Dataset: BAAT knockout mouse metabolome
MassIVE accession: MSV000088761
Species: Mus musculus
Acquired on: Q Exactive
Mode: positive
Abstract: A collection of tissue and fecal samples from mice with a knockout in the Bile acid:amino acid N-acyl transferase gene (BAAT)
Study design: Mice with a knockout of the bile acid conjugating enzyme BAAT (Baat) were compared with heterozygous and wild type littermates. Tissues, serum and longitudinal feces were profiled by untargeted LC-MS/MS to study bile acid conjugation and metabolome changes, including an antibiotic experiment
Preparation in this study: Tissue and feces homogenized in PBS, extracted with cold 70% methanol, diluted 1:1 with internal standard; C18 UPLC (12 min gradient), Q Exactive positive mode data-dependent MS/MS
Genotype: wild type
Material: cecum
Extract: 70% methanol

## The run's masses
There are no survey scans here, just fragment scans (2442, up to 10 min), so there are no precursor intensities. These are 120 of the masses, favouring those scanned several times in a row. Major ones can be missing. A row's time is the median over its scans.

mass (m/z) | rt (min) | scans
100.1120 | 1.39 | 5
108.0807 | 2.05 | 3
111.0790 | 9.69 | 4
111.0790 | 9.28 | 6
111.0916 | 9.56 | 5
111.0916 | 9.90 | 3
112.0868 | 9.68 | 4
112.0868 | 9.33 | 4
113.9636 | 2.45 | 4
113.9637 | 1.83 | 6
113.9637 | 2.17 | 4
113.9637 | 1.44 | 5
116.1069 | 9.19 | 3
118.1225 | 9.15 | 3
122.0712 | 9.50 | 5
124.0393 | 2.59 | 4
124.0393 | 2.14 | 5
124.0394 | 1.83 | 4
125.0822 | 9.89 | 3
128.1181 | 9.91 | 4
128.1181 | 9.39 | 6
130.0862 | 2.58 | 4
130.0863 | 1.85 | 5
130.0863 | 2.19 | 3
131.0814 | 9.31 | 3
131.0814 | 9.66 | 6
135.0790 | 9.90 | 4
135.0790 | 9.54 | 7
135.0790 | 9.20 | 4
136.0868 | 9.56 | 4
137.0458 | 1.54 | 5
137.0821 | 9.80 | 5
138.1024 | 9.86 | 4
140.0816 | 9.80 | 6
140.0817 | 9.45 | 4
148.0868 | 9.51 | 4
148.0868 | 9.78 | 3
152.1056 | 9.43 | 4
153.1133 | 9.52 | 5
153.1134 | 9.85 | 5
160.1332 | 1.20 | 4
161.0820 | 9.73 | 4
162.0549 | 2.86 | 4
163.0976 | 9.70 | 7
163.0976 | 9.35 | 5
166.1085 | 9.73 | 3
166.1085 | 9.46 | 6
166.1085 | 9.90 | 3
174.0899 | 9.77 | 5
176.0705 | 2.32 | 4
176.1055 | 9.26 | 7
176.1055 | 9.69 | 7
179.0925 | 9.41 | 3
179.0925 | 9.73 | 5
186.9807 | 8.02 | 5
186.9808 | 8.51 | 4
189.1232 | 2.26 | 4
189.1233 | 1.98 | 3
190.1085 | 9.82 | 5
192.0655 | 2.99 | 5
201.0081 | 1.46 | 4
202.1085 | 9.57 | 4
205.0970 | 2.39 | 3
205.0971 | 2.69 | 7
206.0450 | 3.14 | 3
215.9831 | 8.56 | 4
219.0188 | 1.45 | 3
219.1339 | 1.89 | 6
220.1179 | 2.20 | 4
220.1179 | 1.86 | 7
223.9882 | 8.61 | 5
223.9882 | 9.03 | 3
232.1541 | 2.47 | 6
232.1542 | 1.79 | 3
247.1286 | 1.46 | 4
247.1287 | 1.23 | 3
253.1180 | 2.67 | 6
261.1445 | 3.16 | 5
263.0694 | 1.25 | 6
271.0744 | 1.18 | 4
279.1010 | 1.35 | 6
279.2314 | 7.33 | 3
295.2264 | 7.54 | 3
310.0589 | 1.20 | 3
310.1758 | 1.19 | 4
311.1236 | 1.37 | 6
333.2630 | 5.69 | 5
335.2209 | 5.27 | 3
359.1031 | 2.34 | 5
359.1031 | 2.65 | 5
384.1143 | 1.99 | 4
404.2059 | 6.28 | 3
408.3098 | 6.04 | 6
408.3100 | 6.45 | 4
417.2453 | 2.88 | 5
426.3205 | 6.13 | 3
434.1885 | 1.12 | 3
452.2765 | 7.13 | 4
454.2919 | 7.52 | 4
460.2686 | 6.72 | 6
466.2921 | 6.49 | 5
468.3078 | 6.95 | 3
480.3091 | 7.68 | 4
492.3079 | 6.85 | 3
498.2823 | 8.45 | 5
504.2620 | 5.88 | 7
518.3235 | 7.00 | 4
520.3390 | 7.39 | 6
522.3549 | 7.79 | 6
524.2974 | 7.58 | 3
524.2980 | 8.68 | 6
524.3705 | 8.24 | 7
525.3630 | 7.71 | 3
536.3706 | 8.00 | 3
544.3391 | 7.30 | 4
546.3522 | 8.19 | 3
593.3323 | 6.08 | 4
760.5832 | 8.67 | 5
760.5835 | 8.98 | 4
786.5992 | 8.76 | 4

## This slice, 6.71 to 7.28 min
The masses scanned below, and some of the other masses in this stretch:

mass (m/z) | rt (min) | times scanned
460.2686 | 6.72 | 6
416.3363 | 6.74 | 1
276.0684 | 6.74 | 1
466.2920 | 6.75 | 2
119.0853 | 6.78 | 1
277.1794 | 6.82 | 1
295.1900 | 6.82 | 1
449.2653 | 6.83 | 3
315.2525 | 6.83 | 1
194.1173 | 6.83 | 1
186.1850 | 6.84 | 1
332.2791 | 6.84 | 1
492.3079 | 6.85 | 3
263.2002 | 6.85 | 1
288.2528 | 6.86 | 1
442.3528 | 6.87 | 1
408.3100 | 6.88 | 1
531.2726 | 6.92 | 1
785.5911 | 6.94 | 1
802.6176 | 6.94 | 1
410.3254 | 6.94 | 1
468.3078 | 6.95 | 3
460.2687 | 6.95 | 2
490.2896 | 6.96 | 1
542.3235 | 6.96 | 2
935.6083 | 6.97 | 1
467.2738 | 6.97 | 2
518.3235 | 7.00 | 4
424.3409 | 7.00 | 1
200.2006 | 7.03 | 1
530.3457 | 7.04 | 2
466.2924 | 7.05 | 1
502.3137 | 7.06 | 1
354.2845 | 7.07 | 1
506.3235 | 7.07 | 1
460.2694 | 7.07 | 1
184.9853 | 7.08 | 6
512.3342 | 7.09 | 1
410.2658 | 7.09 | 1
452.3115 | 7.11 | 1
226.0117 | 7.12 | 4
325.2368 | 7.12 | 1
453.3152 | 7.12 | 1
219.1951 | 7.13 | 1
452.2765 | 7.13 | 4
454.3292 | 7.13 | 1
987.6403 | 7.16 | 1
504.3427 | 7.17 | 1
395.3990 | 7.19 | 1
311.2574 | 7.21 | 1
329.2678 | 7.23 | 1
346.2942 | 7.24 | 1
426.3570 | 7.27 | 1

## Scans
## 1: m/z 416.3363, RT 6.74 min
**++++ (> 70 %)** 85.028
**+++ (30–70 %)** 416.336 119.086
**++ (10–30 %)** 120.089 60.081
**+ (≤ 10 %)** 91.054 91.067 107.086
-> [M+H]+ of CAR 16:0;O, C23H45NO5 (rule-based lipid annotation). Only the carbons, unsaturation and extra oxygens of the chain are known.
Fragment ions: 416.336 C23H46NO5+ precursor; 119.086 C9H11+; 85.028 C4H5O2+; 60.081 C3H10N+

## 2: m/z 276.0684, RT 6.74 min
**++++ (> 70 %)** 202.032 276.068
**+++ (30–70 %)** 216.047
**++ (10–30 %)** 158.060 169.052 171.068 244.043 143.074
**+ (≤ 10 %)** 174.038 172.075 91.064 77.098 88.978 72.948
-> The ion is C14H14NO3S+. Confidence 0.99.
Fragment ions: 276.068 C14H14NO3S+ precursor; 244.043 C13H10NO2S+ loss of CH4O; 216.047 C12H10NOS+ loss of C2H4O2; 202.032 C11H8NOS+ loss of C3H6O2; 174.038 C10H8NS+ loss of C4H6O3; 172.075 C11H10NO+ loss of C3H4O2S; 171.068 C11H9NO+•; 169.052 C11H7NO+•; 158.060 C10H8NO+ loss of C4H6O2S; 143.074 C10H9N+•

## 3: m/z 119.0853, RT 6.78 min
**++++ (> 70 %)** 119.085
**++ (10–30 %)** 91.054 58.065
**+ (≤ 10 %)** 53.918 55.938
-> The ion is C9H11+. Possibly formed in the source. Confidence 1.00.
Fragment ions: 119.085 C9H11+ precursor; 91.054 C7H7+ loss of C2H4

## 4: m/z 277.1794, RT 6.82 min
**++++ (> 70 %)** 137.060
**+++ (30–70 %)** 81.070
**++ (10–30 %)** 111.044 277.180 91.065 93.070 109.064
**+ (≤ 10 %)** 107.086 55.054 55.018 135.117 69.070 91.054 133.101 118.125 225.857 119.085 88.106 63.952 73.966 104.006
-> The ion is C17H25O3+. Confidence 1.00.
Fragment ions: 277.180 C17H25O3+ precursor; 137.060 C8H9O2+ loss of C9H16O; 135.117 C10H15+ loss of C7H10O3; 133.101 C10H13+ loss of C7H12O3; 119.085 C9H11+ loss of C8H14O3; 111.044 C6H7O2+ loss of C11H18O; 109.064 C7H9O+ loss of C10H16O2; 107.086 C8H11+ loss of C9H14O3; 93.070 C7H9+ loss of C10H16O3; 91.054 C7H7+ loss of C10H18O3; 81.070 C6H9+ loss of C11H16O3; 69.070 C5H9+; 55.054 C4H7+; 55.018 C3H3O+

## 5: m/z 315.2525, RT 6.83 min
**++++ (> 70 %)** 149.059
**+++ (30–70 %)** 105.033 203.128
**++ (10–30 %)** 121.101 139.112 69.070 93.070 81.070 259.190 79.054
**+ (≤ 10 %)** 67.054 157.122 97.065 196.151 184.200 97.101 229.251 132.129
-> Likely Dibutyl sebacate, CCCCOC(=O)CCCCCCCCC(=O)OCCCC (C18H34O4, [M+H]+). Confidence 0.85.
Possible structures for C18H34O4 [M+H]+ (probability): Dibutyl sebacate, CCCCOC(=O)CCCCCCCCC(=O)OCCCC 85%; 1-O-butyl 10-O-(2-methylpropyl) decanedioate, CCCCOC(=O)CCCCCCCCC(=O)OCC(C)C 4%; none of these 11%
Fragment ions: 259.190 C14H27O4+ (*OC(=O)CCCCCCCCC(=O)OCCCC); 203.128 C10H19O4+ loss of C8H16; 157.122 C9H17O2+ (*CCCCC(=O)OCCCC); 139.112 C9H15O+ loss of C9H20O3; 121.101 C9H13+; 105.033 C7H5O+; 97.101 C7H13+; 97.065 C6H9O+; 93.070 C7H9+; 81.070 C6H9+; 79.054 C6H7+; 69.070 C5H9+; 67.054 C5H7+

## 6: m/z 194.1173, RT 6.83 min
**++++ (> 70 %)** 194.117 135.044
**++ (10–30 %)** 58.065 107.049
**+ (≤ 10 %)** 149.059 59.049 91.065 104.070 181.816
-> Tentatively (4-carboxyphenyl)methyl-trimethylazanium, C[N+](C)(C)Cc1ccc(C(=O)O)cc1 (C11H16NO2, [M]+). Confidence 0.56.
Possible structures for C11H16NO2 [M]+ (probability): (4-carboxyphenyl)methyl-trimethylazanium, C[N+](C)(C)Cc1ccc(C(=O)O)cc1 56%; (3-carboxyphenyl)methyl-trimethylazanium, C[N+](C)(C)Cc1cccc(C(=O)O)c1 6%; none of these 38%
Fragment ions: 194.117 C11H16NO2+ precursor; 149.059 C9H9O2+ loss of C2H7N; 135.044 C8H7O2+ loss of C3H9N; 107.049 C7H7O+ loss of C4H9NO; 104.070 C4H10NO2+ loss of C7H6; 59.049 C3H7O+ loss of C8H9NO; 58.065 C3H8N+ loss of C8H8O2

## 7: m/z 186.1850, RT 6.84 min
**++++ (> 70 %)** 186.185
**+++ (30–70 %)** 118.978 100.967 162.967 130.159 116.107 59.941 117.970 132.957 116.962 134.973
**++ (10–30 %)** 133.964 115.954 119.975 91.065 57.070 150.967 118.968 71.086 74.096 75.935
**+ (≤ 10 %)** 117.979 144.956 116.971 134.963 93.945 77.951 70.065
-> Ion C11H24NO+, likely [M+H]+ of C11H23NO; structure open.

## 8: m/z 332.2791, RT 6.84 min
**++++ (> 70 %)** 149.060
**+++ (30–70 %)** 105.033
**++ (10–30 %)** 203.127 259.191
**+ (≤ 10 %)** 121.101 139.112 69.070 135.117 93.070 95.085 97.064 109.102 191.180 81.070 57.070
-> The ion is C18H38NO4+.

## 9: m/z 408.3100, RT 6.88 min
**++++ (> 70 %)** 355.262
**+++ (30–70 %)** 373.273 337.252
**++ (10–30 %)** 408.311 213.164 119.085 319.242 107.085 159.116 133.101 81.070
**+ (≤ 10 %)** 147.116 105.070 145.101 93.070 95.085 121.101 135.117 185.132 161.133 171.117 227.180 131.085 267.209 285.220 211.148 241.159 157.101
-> [M+NH4]+ of C24H38O4; a weak lead is 7alpha-hydroxy-3-oxo-5beta-cholan-24-oate, CC(CCC(=O)O)C1CCC2C3C(O)CC4CC(=O)CCC4(C)C3CCC12C or something close to it. Confidence 0.67. Likely class: Steroids and steroid derivatives.
Fragment ions: 408.311 C24H42NO4+ precursor; 373.273 C24H37O3+ loss of H2O + NH3; 355.262 C24H35O2+ loss of 2 H2O + NH3; 337.252 C24H33O+; 319.242 C24H31+; 213.164 C16H21+; 211.148 C16H19+; 185.132 C14H17+; 171.117 C13H15+; 161.133 C12H17+; 159.116 C12H15+; 157.101 C12H13+; 147.116 C11H15+; 145.101 C11H13+; 135.117 C10H15+; 133.101 C10H13+; 131.085 C10H11+; 121.101 C9H13+; 119.085 C9H11+; 107.085 C8H11+; 105.070 C8H9+; 95.085 C7H11+; 93.070 C7H9+; 81.070 C6H9+

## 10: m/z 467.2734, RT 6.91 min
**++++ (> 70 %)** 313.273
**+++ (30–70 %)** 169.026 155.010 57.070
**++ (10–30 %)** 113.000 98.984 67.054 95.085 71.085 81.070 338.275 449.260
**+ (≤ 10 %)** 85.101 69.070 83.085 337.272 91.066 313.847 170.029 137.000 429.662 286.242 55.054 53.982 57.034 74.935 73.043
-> Low-mass fragments fit 95.085 C7H11+, 85.101 C6H13+, 83.085 C6H11+, 81.070 C6H9+, 71.085 C5H11+, 69.070 C5H9+, 67.054 C5H7+, 57.070 C4H9+, 57.034 C3H5O+, 55.054 C4H7+. Formula candidates: C22H40N2NaO7+, score 0.09. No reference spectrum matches.

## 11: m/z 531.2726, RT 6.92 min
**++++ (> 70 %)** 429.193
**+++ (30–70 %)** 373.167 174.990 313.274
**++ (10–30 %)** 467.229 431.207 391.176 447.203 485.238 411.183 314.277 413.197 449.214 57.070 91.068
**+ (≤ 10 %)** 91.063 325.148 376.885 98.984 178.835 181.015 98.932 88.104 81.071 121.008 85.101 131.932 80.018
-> Low-mass fragments fit 85.101 C6H13+, 57.070 C4H9+. No confident formula. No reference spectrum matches.

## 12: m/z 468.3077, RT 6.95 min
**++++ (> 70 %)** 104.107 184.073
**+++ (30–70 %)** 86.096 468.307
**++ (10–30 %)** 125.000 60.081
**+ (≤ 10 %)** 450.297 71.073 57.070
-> [M+H]+ of LPC 14:0, C22H46NO7P (rule-based lipid annotation).
Fragment ions: 468.307 C22H47NO7P+ precursor; 450.297 C22H45NO6P+ loss of H2O; 184.073 C5H15NO4P+; 125.000 C2H6O4P+; 104.107 C5H14NO+; 86.096 C5H12N+; 60.081 C3H10N+

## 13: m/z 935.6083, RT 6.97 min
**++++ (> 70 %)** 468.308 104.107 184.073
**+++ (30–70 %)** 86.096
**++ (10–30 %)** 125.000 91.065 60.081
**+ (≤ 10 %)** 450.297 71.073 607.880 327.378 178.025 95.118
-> Elutes with scan 12, and the two masses fit one molecule, C22H46NO7P, as [M+H]+ there and [2M+H]+ here. That would make the ion C44H93N2O14P2+.
Fragment ions: 468.308 C22H47NO7P+; 450.297 C22H45NO6P+; 184.073 C5H15NO4P+; 125.000 C2H6O4P+; 104.107 C5H14NO+; 86.096 C5H12N+; 60.081 C3H10N+

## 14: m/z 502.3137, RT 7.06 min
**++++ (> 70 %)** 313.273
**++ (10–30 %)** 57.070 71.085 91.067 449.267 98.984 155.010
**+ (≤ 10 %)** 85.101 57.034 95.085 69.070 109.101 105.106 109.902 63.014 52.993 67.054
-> Likely the lipid LPG 16:0 (C22H45O9P, [M+NH4]+). Confidence 0.74.
Fragment ions: 449.267 C22H42O7P+ loss of 2 H2O + NH3; 313.273 C19H37O3+; 155.010 C3H8O5P+; 109.101 C8H13+; 98.984 H4O4P+; 95.085 C7H11+; 85.101 C6H13+; 71.085 C5H11+; 69.070 C5H9+; 67.054 C5H7+; 57.070 C4H9+; 57.034 C3H5O+

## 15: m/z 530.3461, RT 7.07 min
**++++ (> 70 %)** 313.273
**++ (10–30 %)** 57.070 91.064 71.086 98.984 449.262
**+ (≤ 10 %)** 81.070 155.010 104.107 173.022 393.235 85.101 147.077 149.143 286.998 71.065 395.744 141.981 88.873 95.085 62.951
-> Likely the lipid LPG 18:0 (C24H49O9P, [M+NH4]+). Confidence 0.86.
Fragment ions: 313.273 C19H37O3+; 173.022 C3H10O6P+; 155.010 C3H8O5P+; 98.984 H4O4P+; 95.085 C7H11+; 85.101 C6H13+; 81.070 C6H9+; 71.086 C5H11+; 57.070 C4H9+

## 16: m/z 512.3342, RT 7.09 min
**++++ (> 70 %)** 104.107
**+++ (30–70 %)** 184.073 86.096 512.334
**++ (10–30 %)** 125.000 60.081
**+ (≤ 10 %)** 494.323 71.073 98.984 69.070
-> Tentatively the lipid LPC 16:0;O (C24H50NO8P, [M+H]+). Confidence 0.97.
Fragment ions: 512.334 C24H51NO8P+ precursor; 494.323 C24H49NO7P+ loss of H2O; 184.073 C5H15NO4P+; 125.000 C2H6O4P+; 104.107 C5H14NO+; 86.096 C5H12N+; 60.081 C3H10N+

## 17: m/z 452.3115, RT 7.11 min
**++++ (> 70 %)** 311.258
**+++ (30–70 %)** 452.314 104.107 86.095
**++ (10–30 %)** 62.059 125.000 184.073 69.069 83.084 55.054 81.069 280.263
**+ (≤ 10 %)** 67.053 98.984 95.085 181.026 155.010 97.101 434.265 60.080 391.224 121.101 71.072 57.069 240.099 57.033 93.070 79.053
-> Tentatively the lipid LPC O-14:1 (C22H46NO6P, [M+H]+). Confidence 0.57.
Fragment ions: 452.314 C22H47NO6P+ precursor; 311.258 C19H35O3+; 280.263 C18H34NO+; 240.099 C8H19NO5P+; 184.073 C5H15NO4P+; 181.026 C5H10O5P+; 155.010 C3H8O5P+; 125.000 C2H6O4P+; 121.101 C9H13+; 104.107 C5H14NO+; 98.984 H4O4P+; 97.101 C7H13+; 95.085 C7H11+; 93.070 C7H9+; 86.095 C5H12N+; 83.084 C6H11+; 81.069 C6H9+; 79.053 C6H7+; 69.069 C5H9+; 67.053 C5H7+; 62.059 C2H8NO+; 60.080 C3H10N+; 57.069 C4H9+; 57.033 C3H5O+; 55.054 C4H7+

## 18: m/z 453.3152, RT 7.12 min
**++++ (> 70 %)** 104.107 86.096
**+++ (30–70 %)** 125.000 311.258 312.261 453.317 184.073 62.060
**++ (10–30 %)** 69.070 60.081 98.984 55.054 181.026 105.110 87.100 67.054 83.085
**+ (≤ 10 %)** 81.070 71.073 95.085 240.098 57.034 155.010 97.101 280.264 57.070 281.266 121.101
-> Tentatively the lipid LPC O-14:1 (C22H46NO6P, [M+H]+). The selected precursor is its M+1 isotope peak. Confidence 0.52.

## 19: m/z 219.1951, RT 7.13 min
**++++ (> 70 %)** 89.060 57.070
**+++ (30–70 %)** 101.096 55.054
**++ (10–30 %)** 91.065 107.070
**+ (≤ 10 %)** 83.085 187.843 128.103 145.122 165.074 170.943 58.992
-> Likely 1-[2-(2-butoxyethoxy)ethoxy]butane, CCCCOCCOCCOCCCC (C12H26O3, [M+H]+). Confidence 0.71. Likely class: Organooxygen compounds.
Possible structures for C12H26O3 [M+H]+ (probability): 1-[2-(2-butoxyethoxy)ethoxy]butane, CCCCOCCOCCOCCCC 71%; none of these 29%
Fragment ions: 145.122 C8H17O2+ (*CCOCCOCCCC); 107.070 C4H11O3+ loss of C8H16; 101.096 C6H13O+ (*CCOCCCC); 83.085 C6H11+; 57.070 C4H9+ (*CCCC); 55.054 C4H7+

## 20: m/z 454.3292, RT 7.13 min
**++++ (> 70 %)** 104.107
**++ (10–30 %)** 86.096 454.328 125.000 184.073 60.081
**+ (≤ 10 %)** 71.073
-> Likely the lipid LPC O-14:0 (C22H48NO6P, [M+H]+). Confidence 0.81.
Fragment ions: 454.328 C22H49NO6P+ precursor; 184.073 C5H15NO4P+; 125.000 C2H6O4P+; 104.107 C5H14NO+; 86.096 C5H12N+; 60.081 C3H10N+

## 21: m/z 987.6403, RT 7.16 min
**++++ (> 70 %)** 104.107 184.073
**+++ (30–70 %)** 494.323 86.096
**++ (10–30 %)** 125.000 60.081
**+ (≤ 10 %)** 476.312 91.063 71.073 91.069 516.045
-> Tentative composition C48H97N2O14P2+. Confidence 0.88.
Fragment ions: 494.323 C24H49NO7P+; 476.312 C24H47NO6P+; 184.073 C5H15NO4P+; 125.000 C2H6O4P+; 104.107 C5H14NO+; 86.096 C5H12N+; 60.081 C3H10N+

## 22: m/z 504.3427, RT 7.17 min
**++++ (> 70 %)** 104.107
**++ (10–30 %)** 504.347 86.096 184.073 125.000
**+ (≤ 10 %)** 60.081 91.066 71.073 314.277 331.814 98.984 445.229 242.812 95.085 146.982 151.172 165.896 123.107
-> Ion C26H51NO6P+, likely [M+H]+ of C26H50NO6P; structure open. Confidence 0.89. Likely class: Glycerophospholipids.
Fragment ions: 504.347 C26H51NO6P+ precursor; 184.073 C5H15NO4P+; 125.000 C2H6O4P+; 104.107 C5H14NO+; 98.984 H4O4P+; 95.085 C7H11+; 86.096 C5H12N+; 60.081 C3H10N+

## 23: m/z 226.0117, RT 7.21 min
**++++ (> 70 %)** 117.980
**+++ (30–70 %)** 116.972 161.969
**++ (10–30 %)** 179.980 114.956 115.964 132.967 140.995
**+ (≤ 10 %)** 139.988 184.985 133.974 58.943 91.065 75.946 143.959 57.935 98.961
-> Likely inorganic or metal-containing ion. Confidence 0.80.

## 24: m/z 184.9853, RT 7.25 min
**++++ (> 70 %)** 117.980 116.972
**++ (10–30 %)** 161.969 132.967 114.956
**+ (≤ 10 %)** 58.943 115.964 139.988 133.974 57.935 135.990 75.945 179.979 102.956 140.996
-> Likely inorganic or metal-containing ion. Confidence 0.80.

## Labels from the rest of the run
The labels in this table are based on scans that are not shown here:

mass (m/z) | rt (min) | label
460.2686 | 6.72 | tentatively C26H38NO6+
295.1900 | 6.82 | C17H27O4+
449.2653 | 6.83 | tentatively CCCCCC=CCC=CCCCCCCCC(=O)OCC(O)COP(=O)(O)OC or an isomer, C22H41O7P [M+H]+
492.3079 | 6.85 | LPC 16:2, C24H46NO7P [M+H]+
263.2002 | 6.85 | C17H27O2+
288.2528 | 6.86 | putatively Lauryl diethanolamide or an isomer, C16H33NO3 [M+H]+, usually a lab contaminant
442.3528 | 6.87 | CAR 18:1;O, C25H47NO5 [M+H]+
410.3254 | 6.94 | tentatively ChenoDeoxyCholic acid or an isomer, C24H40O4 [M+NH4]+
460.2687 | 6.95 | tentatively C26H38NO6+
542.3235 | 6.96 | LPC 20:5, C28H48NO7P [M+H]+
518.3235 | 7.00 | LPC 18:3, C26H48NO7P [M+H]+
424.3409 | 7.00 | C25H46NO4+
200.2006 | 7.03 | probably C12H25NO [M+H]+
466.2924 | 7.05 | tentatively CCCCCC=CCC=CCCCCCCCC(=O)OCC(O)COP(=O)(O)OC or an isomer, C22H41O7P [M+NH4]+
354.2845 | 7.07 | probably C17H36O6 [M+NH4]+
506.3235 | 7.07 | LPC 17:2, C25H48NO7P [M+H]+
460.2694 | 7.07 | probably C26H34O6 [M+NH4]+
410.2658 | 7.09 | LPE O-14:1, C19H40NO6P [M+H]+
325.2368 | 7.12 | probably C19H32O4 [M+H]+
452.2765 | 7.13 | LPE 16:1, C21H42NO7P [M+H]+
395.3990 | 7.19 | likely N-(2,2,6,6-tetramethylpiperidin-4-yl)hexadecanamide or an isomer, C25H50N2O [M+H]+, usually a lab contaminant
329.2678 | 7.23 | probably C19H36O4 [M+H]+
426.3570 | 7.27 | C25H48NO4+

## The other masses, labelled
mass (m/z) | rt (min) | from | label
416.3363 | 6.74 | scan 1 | CAR 16:0;O, C23H45NO5 [M+H]+
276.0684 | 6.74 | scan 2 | C14H14NO3S+
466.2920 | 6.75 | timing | probably [M+NH4]+ of the molecule that gives 449.2653 (tentatively CCCCCC=CCC=CCCCCCCCC(=O)OCC(O)COP(=O)(O)OC or an isomer)
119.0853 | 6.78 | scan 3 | C9H11+
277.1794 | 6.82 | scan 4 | C17H25O3+
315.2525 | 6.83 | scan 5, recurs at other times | likely Dibutyl sebacate, C18H34O4 [M+H]+, usually a lab contaminant (perhaps background, or a peak's tail)
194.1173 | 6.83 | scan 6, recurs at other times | tentatively (4-carboxyphenyl)methyl-trimethylazanium, C11H16NO2 [M]+, usually a lab contaminant (perhaps background, or a peak's tail)
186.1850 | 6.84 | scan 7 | probably C11H23NO [M+H]+
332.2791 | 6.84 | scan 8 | probably C18H38NO4+
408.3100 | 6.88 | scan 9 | tentatively 7alpha-hydroxy-3-oxo-5beta-cholan-24-oate or an isomer, C24H38O4 [M+NH4]+
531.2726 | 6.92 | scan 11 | not assigned
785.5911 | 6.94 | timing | probably [2M+H]+ of the molecule that gives 410.3254 (tentatively ChenoDeoxyCholic acid or an isomer)
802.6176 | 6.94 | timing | probably [2M+NH4]+ of the molecule that gives 410.3254 (tentatively ChenoDeoxyCholic acid or an isomer)
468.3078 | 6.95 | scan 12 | LPC 14:0, C22H46NO7P [M+H]+
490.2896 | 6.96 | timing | probably [M+Na]+ of the molecule that gives 468.3078 (LPC 14:0)
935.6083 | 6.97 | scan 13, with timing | probably [2M+H]+ of the molecule that gives 468.3078 (LPC 14:0)
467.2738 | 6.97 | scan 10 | not assigned
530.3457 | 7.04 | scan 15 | likely LPG 18:0, C24H49O9P [M+NH4]+
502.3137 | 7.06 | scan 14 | likely LPG 16:0, C22H45O9P [M+NH4]+
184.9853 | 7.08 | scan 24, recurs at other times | probably an inorganic or metal-containing ion (perhaps background, or a peak's tail)
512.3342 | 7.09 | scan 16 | tentatively LPC 16:0;O, C24H50NO8P [M+H]+
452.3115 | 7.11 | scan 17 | tentatively LPC O-14:1, C22H46NO6P [M+H]+
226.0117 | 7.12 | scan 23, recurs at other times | probably an inorganic or metal-containing ion (perhaps background, or a peak's tail)
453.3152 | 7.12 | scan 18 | perhaps an isotope peak of C22H47NO6P+
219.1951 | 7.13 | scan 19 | likely 1-[2-(2-butoxyethoxy)ethoxy]butane, C12H26O3 [M+H]+, usually a lab contaminant
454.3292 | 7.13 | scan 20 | likely LPC O-14:0, C22H48NO6P [M+H]+
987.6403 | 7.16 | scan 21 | tentatively C48H97N2O14P2+
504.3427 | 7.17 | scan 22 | probably C26H50NO6P [M+H]+
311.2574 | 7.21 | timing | probably [M+H-H2O]+ of the molecule that gives 329.2678 (C19H36O4)
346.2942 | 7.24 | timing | probably [M+NH4]+ of the molecule that gives 329.2678 (C19H36O4)

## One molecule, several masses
- At 6.83 min, 2 masses probably come from one molecule, tentatively CCCCCC=CCC=CCCCCCCCC(=O)OCC(O)COP(=O)(O)OC or an isomer (C22H41O7P): 449.2653 [M+H]+ and 466.2920 [M+NH4]+.
- At 6.94 min, 3 masses probably come from one molecule, tentatively ChenoDeoxyCholic acid or an isomer (C24H40O4): 410.3254 [M+NH4]+, 785.5911 [2M+H]+ and 802.6176 [2M+NH4]+.
- At 6.95 min, 3 masses probably come from one molecule, LPC 14:0 (C22H46NO7P): 468.3078 [M+H]+, 490.2896 [M+Na]+ and 935.6083 [2M+H]+.
- At 7.23 min, 3 masses probably come from one molecule, C19H36O4: 329.2678 [M+H]+, 346.2942 [M+NH4]+ and 311.2574 [M+H-H2O]+.